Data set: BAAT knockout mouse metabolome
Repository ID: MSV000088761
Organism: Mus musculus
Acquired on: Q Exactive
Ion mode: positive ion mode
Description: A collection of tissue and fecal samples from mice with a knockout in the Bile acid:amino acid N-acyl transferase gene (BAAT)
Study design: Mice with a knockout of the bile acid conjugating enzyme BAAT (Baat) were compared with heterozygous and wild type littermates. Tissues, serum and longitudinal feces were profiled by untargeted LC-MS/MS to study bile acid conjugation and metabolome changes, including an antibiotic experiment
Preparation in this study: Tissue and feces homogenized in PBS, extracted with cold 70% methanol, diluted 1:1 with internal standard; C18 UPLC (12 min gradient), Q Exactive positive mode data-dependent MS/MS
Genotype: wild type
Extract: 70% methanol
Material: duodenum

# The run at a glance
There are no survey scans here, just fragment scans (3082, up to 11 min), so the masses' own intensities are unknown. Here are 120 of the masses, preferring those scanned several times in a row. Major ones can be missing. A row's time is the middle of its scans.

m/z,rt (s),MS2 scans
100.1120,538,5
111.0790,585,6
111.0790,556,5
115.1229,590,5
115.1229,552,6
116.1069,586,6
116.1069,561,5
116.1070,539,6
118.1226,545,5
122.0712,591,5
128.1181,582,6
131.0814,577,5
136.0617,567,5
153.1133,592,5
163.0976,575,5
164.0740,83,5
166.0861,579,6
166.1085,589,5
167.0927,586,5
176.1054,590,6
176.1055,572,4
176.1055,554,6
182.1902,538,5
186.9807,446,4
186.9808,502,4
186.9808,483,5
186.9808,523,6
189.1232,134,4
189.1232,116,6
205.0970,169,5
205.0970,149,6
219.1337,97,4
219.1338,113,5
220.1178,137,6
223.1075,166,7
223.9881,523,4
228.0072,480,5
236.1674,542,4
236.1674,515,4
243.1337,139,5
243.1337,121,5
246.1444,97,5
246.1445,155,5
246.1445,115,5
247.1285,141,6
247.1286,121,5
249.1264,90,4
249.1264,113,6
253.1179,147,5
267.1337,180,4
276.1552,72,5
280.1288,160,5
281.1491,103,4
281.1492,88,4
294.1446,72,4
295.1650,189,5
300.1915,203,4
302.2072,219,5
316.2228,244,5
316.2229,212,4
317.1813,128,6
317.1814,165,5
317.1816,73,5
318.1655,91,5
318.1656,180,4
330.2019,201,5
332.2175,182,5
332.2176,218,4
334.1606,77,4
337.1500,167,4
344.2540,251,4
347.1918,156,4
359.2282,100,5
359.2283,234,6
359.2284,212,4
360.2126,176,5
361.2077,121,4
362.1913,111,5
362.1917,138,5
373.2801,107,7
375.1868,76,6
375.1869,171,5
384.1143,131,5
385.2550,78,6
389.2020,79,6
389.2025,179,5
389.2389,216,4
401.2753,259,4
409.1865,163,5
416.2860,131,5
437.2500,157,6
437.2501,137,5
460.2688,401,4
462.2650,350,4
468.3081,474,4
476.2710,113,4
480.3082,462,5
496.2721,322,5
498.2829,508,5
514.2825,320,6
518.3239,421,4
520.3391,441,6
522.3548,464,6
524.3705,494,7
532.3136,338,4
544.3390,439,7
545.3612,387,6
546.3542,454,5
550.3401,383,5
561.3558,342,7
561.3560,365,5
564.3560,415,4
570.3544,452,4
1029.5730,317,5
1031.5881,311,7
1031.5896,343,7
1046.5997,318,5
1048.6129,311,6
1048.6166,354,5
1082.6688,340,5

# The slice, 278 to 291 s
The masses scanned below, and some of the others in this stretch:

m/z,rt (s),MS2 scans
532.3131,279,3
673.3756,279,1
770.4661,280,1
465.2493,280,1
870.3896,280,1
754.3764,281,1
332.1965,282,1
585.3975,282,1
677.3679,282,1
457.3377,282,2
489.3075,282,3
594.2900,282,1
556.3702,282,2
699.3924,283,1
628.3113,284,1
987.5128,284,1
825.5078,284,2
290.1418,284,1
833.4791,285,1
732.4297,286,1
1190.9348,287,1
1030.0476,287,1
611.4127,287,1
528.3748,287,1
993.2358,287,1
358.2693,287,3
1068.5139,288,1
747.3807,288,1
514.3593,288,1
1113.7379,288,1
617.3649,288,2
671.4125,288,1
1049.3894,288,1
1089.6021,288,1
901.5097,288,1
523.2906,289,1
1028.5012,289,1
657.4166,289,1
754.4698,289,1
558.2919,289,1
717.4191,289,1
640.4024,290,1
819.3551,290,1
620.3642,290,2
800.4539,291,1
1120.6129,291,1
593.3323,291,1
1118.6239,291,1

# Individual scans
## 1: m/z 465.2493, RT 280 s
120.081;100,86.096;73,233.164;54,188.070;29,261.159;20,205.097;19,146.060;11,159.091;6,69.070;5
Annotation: Likely formula C26H32N4O4 ([M+H]+, ion C26H33N4O4+). Confidence 1.00.
Peaks:
261.159 = C15H21N2O2+
233.164 = C14H21N2O+
205.097 = C11H13N2O2+
188.070 = C11H10NO2+
159.091 = C10H11N2+
146.060 = C9H8NO+
120.081 = C8H10N+
86.096 = C5H12N+
69.070 = C5H9+

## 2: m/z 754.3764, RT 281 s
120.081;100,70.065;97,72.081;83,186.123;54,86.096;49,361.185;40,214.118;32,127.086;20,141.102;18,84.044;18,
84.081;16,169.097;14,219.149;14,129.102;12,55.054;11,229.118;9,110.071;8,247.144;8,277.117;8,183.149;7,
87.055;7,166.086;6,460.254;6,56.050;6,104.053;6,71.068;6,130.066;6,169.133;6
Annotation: Low-mass fragments fit 169.097 C8H13N2O2+, 141.102 C7H13N2O+, 129.102 C6H13N2O+, 127.086 C6H11N2O+, 120.081 C8H10N+, 110.071 C5H8N3+, 87.055 C3H7N2O+, 86.096 C5H12N+, 84.081 C5H10N+, 84.044 C4H6NO+, 72.081 C4H10N+, 70.065 C4H8N+, 56.050 C3H6N+, 55.054 C4H7+.

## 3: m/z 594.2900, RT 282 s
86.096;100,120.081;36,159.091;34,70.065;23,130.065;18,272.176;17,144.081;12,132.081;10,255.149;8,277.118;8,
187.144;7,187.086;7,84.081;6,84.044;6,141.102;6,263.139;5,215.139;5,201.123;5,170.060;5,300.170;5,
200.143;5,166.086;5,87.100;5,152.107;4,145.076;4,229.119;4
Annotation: Best ion formula, uncertain: C29H41N5NaO7+. Another ion of the same compound would help confirm this. Confidence 0.77.
Peaks:
300.170 = C17H22N3O2+
277.118 = C14H17N2O4+
272.176 = C16H22N3O+
263.139 = C14H19N2O3+
255.149 = C16H19N2O+
215.139 = C10H19N2O3+
201.123 = C9H17N2O3+
200.143 = C14H18N+
187.144 = C9H19N2O2+
187.086 = C11H11N2O+
170.060 = C11H8NO+
166.086 = C9H12NO2+
159.091 = C10H11N2+
152.107 = C9H14NO+
145.076 = C9H9N2+
144.081 = C10H10N+
141.102 = C7H13N2O+
132.081 = C9H10N+
130.065 = C9H8N+
120.081 = C8H10N+
86.096 = C5H12N+
84.081 = C5H10N+
84.044 = C4H6NO+
70.065 = C4H8N+

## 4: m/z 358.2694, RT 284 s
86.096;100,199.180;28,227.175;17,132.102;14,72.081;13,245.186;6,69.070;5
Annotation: Likely formula C18H35N3O4 ([M+H]+, ion C18H36N3O4+). Confidence 0.98.
Chance of each structure for C18H35N3O4 [M+H]+:
Leu-leu-leu, CC(C)CC(N)C(=O)NC(CC(C)C)C(=O)NC(CC(C)C)C(=O)O, p=0.15
Ile-Ile-Ile, CCC(C)C(N)C(=O)NC(C(=O)NC(C(=O)O)C(C)CC)C(C)CC, p=0.04
other, p=0.81
Peaks:
245.186 = C12H25N2O3+
227.175 = C12H23N2O2+
199.180 = C11H23N2O+
132.102 = C6H14NO2+
86.096 = C5H12N+
72.081 = C4H10N+
69.070 = C5H9+

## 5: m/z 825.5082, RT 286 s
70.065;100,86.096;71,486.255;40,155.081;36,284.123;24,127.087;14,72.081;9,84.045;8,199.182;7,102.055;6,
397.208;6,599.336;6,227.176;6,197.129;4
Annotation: Best ion formula, uncertain: C39H69N8O11+. Confidence 0.77.
Peaks:
599.336 = C22H47N8O11+
486.255 = C21H36N5O8+
284.123 = C12H18N3O5+
227.176 = C12H23N2O2+
197.129 = C10H17N2O2+
155.081 = C7H11N2O2+
127.087 = C6H11N2O+
102.055 = C4H8NO2+
86.096 = C5H12N+
84.045 = C4H6NO+
72.081 = C4H10N+
70.065 = C4H8N+

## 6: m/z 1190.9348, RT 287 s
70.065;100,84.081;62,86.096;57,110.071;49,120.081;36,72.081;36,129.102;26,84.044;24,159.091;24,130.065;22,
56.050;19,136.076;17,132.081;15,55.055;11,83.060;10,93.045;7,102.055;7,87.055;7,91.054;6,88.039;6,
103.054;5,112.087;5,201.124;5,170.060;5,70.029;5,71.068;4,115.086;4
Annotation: Low-mass fragments fit 159.091 C10H11N2+, 136.076 C8H10NO+, 132.081 C9H10N+, 130.065 C9H8N+, 129.102 C6H13N2O+, 120.081 C8H10N+, 112.087 C5H10N3+, 110.071 C5H8N3+, 103.054 C8H7+, 102.055 C4H8NO2+, 93.045 C5H5N2+, 91.054 C7H7+, 88.039 C3H6NO2+, 87.055 C3H7N2O+, 86.096 C5H12N+, 84.081 C5H10N+, 84.044 C4H6NO+, 83.060 C4H7N2+, 72.081 C4H10N+, 70.065 C4H8N+, 56.050 C3H6N+, 55.055 C4H7+.

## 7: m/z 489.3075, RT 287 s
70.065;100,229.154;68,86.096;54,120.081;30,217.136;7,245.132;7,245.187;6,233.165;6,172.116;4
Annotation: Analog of diprotin A (CCC(C)C(N)C(=O)N1CCCC1C(=O)NC(C(=O)O)C(C)CC); mass difference +147.0684, +C9H9NO. So [M+H]+ of C26H40N4O5. Reads as a phenylalanine residue added. The formula is firmer than the structure.
Peaks:
245.132 = C19H17+
233.165 = C14H21N2O+
229.154 = C11H21N2O3+
86.096 = C5H12N+
70.065 = C4H8N+

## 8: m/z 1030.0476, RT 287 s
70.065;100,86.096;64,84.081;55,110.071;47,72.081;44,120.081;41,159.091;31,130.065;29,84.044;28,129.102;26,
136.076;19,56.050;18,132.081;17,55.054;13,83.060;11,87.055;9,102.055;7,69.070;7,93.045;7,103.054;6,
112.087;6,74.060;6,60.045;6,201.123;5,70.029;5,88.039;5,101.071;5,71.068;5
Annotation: Low-mass fragments fit 159.091 C10H11N2+, 136.076 C8H10NO+, 132.081 C9H10N+, 130.065 C9H8N+, 129.102 C6H13N2O+, 120.081 C8H10N+, 112.087 C5H10N3+, 110.071 C5H8N3+, 103.054 C8H7+, 102.055 C4H8NO2+, 93.045 C5H5N2+, 88.039 C3H6NO2+, 87.055 C3H7N2O+, 86.096 C5H12N+, 84.081 C5H10N+, 84.044 C4H6NO+, 83.060 C4H7N2+, 74.060 C3H8NO+, 72.081 C4H10N+, 70.065 C4H8N+, 70.029 C3H4NO+, 69.070 C5H9+, 60.045 C2H6NO+, 56.050 C3H6N+, 55.054 C4H7+.

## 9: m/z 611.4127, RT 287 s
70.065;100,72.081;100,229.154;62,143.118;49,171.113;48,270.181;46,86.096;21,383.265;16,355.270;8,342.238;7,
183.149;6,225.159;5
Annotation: Likely formula C30H54N6O7 ([M+H]+, ion C30H55N6O7+). Confidence 0.99.
Peaks:
383.265 = C19H35N4O4+
355.270 = C18H35N4O3+
342.238 = C17H32N3O4+
270.181 = C13H24N3O3+
229.154 = C11H21N2O3+
225.159 = C12H21N2O2+
183.149 = C10H19N2O+
171.113 = C8H15N2O2+
143.118 = C7H15N2O+
86.096 = C5H12N+
72.081 = C4H10N+
70.065 = C4H8N+

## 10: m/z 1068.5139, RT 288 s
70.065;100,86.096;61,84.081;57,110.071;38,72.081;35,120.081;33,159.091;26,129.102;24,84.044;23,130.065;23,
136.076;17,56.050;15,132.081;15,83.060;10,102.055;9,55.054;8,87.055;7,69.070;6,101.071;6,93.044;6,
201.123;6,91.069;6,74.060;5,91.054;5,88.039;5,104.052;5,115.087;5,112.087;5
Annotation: Low-mass fragments fit 159.091 C10H11N2+, 136.076 C8H10NO+, 132.081 C9H10N+, 130.065 C9H8N+, 129.102 C6H13N2O+, 120.081 C8H10N+, 110.071 C5H8N3+, 102.055 C4H8NO2+, 101.071 C4H9N2O+, 93.044 C5H5N2+, 91.054 C7H7+, 87.055 C3H7N2O+, 86.096 C5H12N+, 84.081 C5H10N+, 84.044 C4H6NO+, 83.060 C4H7N2+, 74.060 C3H8NO+, 72.081 C4H10N+, 70.065 C4H8N+, 69.070 C5H9+, 56.050 C3H6N+, 55.054 C4H7+.

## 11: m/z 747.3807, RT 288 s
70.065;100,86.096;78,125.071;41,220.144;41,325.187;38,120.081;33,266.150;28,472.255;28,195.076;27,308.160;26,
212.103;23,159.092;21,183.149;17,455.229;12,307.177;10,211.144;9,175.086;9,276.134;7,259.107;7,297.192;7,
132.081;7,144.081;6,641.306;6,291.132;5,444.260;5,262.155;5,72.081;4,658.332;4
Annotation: Likely formula C38H50N8O8 ([M+H]+, ion C38H51N8O8+). Confidence 0.78.
Peaks:
658.332 = C35H44N7O6+
472.255 = C24H34N5O5+
308.160 = C15H22N3O4+
307.177 = C15H23N4O3+
297.192 = C14H25N4O3+
276.134 = C14H18N3O3+
266.150 = C13H20N3O3+
262.155 = C14H20N3O2+
259.107 = C14H15N2O3+
220.144 = C12H18N3O+
212.103 = C9H14N3O3+
211.144 = C11H19N2O2+
195.076 = C9H11N2O3+
183.149 = C10H19N2O+
175.086 = C10H11N2O+
159.092 = C10H11N2+
144.081 = C10H10N+
132.081 = C9H10N+
125.071 = C6H9N2O+
120.081 = C8H10N+
86.096 = C5H12N+
72.081 = C4H10N+
70.065 = C4H8N+

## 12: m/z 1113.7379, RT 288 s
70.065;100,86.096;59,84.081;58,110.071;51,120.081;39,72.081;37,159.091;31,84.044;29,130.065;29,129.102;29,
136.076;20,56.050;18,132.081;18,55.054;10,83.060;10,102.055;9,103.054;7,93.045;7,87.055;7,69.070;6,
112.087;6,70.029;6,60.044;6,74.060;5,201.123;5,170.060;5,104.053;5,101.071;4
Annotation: Low-mass fragments fit 159.091 C10H11N2+, 136.076 C8H10NO+, 132.081 C9H10N+, 130.065 C9H8N+, 129.102 C6H13N2O+, 120.081 C8H10N+, 112.087 C5H10N3+, 110.071 C5H8N3+, 103.054 C8H7+, 102.055 C4H8NO2+, 93.045 C5H5N2+, 87.055 C3H7N2O+, 86.096 C5H12N+, 84.081 C5H10N+, 84.044 C4H6NO+, 83.060 C4H7N2+, 74.060 C3H8NO+, 72.081 C4H10N+, 70.065 C4H8N+, 70.029 C3H4NO+, 69.070 C5H9+, 60.044 C2H6NO+, 56.050 C3H6N+, 55.054 C4H7+.

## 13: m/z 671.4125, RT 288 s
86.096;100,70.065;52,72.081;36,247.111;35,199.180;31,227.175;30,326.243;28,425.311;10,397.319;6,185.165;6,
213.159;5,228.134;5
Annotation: Low-mass fragments fit 86.096 C5H12N+, 72.081 C4H10N+, 70.065 C4H8N+.

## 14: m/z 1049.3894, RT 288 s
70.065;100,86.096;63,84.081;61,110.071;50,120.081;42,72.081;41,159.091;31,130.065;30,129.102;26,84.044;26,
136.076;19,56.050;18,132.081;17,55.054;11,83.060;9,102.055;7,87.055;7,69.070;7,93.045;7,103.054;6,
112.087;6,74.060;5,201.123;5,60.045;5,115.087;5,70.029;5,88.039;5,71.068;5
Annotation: Low-mass fragments fit 159.091 C10H11N2+, 136.076 C8H10NO+, 132.081 C9H10N+, 130.065 C9H8N+, 129.102 C6H13N2O+, 120.081 C8H10N+, 115.087 C5H11N2O+, 112.087 C5H10N3+, 110.071 C5H8N3+, 103.054 C8H7+, 102.055 C4H8NO2+, 93.045 C5H5N2+, 88.039 C3H6NO2+, 87.055 C3H7N2O+, 86.096 C5H12N+, 84.081 C5H10N+, 84.044 C4H6NO+, 83.060 C4H7N2+, 74.060 C3H8NO+, 72.081 C4H10N+, 70.065 C4H8N+, 70.029 C3H4NO+, 69.070 C5H9+, 60.045 C2H6NO+, 56.050 C3H6N+, 55.054 C4H7+.

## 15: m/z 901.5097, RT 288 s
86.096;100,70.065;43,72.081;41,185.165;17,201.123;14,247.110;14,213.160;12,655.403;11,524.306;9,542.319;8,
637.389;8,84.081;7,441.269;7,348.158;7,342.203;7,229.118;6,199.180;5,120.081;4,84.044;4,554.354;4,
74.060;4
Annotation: Low-mass fragments fit 86.096 C5H12N+, 84.081 C5H10N+, 72.081 C4H10N+, 70.065 C4H8N+.

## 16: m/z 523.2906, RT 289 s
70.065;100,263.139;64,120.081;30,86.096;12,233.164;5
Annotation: Ion formula C29H39N4O5+; adduct and structure open. Confidence 0.99.
Peaks:
263.139 = C14H19N2O3+
233.164 = C14H21N2O+
120.081 = C8H10N+
86.096 = C5H12N+
70.065 = C4H8N+

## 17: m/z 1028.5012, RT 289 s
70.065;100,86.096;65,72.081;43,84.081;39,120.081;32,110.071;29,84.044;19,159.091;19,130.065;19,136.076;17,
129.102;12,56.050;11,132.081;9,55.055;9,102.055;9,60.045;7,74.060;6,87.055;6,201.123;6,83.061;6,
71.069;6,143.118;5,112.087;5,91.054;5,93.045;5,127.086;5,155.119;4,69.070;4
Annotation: Low-mass fragments fit 159.091 C10H11N2+, 143.118 C7H15N2O+, 136.076 C8H10NO+, 132.081 C9H10N+, 130.065 C9H8N+, 129.102 C6H13N2O+, 120.081 C8H10N+, 112.087 C5H10N3+, 110.071 C5H8N3+, 102.055 C4H8NO2+, 91.054 C7H7+, 87.055 C3H7N2O+, 86.096 C5H12N+, 84.081 C5H10N+, 84.044 C4H6NO+, 83.061 C4H7N2+, 74.060 C3H8NO+, 72.081 C4H10N+, 70.065 C4H8N+, 60.045 C2H6NO+, 56.050 C3H6N+, 55.055 C4H7+.

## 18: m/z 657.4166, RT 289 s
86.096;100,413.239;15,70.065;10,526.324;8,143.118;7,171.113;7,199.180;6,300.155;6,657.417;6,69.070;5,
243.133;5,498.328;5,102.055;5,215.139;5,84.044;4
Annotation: Low-mass fragments fit 171.113 C8H15N2O2+, 143.118 C7H15N2O+, 86.096 C5H12N+, 70.065 C4H8N+, 69.070 C5H9+. Tentative formulas, best first: C31H57N6O9+, score 0.24.

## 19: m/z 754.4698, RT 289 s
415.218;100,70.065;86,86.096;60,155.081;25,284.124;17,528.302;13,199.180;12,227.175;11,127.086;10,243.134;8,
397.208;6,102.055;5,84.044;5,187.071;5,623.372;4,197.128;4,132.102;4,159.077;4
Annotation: Likely formula C36H63N7O10 ([M+H]+, ion C36H64N7O10+). Confidence 0.93.
Peaks:
528.302 = C24H42N5O8+
415.218 = C18H31N4O7+
397.208 = C18H29N4O6+
284.124 = C12H18N3O5+
243.134 = C11H19N2O4+
227.175 = C12H23N2O2+
199.180 = C11H23N2O+
197.128 = C10H17N2O2+
187.071 = C7H11N2O4+
159.077 = C6H11N2O3+
155.081 = C7H11N2O2+
132.102 = C6H14NO2+
127.086 = C6H11N2O+
102.055 = C4H8NO2+
86.096 = C5H12N+
84.044 = C4H6NO+
70.065 = C4H8N+

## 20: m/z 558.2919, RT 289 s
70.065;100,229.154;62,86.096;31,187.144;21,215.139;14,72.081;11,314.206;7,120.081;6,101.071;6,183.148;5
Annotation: Likely formula C28H39N5O7 ([M+H]+, ion C28H40N5O7+). Confidence 0.73.
Chance of each structure for C28H39N5O7 [M+H]+:
CCC(C)C(NC(=O)C1CCCN1C(=O)C(C)NC(=O)C(Cc1ccccc1)NC(=O)C1CCC(=O)N1)C(=O)O (in silico), p=0.12
CC(C)CC(NC(=O)C1CCCN1C(=O)C(C)NC(=O)C(Cc1ccccc1)NC(=O)C1CCC(=O)N1)C(=O)O (in silico), p=0.05
other, p=0.83
Peaks:
314.206 = C15H28N3O4+
229.154 = C11H21N2O3+
215.139 = C10H19N2O3+
187.144 = C9H19N2O2+
183.148 = C10H19N2O+
120.081 = C8H10N+
101.071 = C4H9N2O+
86.096 = C5H12N+
72.081 = C4H10N+
70.065 = C4H8N+

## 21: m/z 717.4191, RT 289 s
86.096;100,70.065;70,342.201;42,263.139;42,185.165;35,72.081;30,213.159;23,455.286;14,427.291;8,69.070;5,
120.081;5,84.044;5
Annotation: Likely formula C36H56N6O9 ([M+H]+, ion C36H57N6O9+). Confidence 0.95.
Chance of each structure for C36H56N6O9 [M+H]+:
CCC(C)C(N)C(=O)NC(C(=O)NC(CCC(=O)O)C(=O)NC(C(=O)N1CCCC1C(=O)NC(Cc1ccccc1)C(=O)O)C(C)CC)C(C)C (in silico), p=0.10
other, p=0.90
Peaks:
455.286 = C22H39N4O6+
427.291 = C21H39N4O5+
342.201 = C16H28N3O5+
263.139 = C14H19N2O3+
213.159 = C11H21N2O2+
185.165 = C10H21N2O+
120.081 = C8H10N+
86.096 = C5H12N+
84.044 = C4H6NO+
72.081 = C4H10N+
70.065 = C4H8N+
69.070 = C5H9+

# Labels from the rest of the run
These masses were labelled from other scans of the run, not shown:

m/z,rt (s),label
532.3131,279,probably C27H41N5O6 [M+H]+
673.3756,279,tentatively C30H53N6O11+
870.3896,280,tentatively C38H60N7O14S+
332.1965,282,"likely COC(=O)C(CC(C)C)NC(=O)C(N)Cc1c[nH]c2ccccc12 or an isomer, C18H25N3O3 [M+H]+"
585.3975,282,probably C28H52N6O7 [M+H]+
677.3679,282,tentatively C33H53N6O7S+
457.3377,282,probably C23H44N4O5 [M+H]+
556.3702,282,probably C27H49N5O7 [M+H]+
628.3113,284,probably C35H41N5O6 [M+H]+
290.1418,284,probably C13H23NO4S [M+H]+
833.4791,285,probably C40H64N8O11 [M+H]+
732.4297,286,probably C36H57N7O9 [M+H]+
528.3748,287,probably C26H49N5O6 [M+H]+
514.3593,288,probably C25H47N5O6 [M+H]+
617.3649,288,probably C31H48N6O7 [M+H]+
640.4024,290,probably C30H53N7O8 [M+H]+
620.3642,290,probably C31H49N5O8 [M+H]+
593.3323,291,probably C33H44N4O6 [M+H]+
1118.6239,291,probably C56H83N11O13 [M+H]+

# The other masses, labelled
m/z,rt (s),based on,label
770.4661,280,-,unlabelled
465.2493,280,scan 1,probably C26H32N4O4 [M+H]+
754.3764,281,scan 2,unlabelled
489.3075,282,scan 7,probably C26H40N4O5 [M+H]+
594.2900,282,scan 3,tentatively C29H41N5NaO7+
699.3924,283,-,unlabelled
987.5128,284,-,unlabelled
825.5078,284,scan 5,tentatively C39H69N8O11+
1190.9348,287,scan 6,unlabelled
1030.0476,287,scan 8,unlabelled
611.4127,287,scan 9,probably C30H54N6O7 [M+H]+
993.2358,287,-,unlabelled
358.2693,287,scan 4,probably C18H35N3O4 [M+H]+
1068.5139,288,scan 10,unlabelled
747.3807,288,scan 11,probably C38H50N8O8 [M+H]+
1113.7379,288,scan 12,unlabelled
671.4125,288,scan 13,unlabelled
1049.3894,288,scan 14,unlabelled
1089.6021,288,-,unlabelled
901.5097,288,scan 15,unlabelled
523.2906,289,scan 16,C29H39N4O5+
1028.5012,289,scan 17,unlabelled
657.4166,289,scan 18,unlabelled
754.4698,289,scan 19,probably C36H63N7O10 [M+H]+
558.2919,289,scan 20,probably C28H39N5O7 [M+H]+
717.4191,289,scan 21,probably C36H56N6O9 [M+H]+
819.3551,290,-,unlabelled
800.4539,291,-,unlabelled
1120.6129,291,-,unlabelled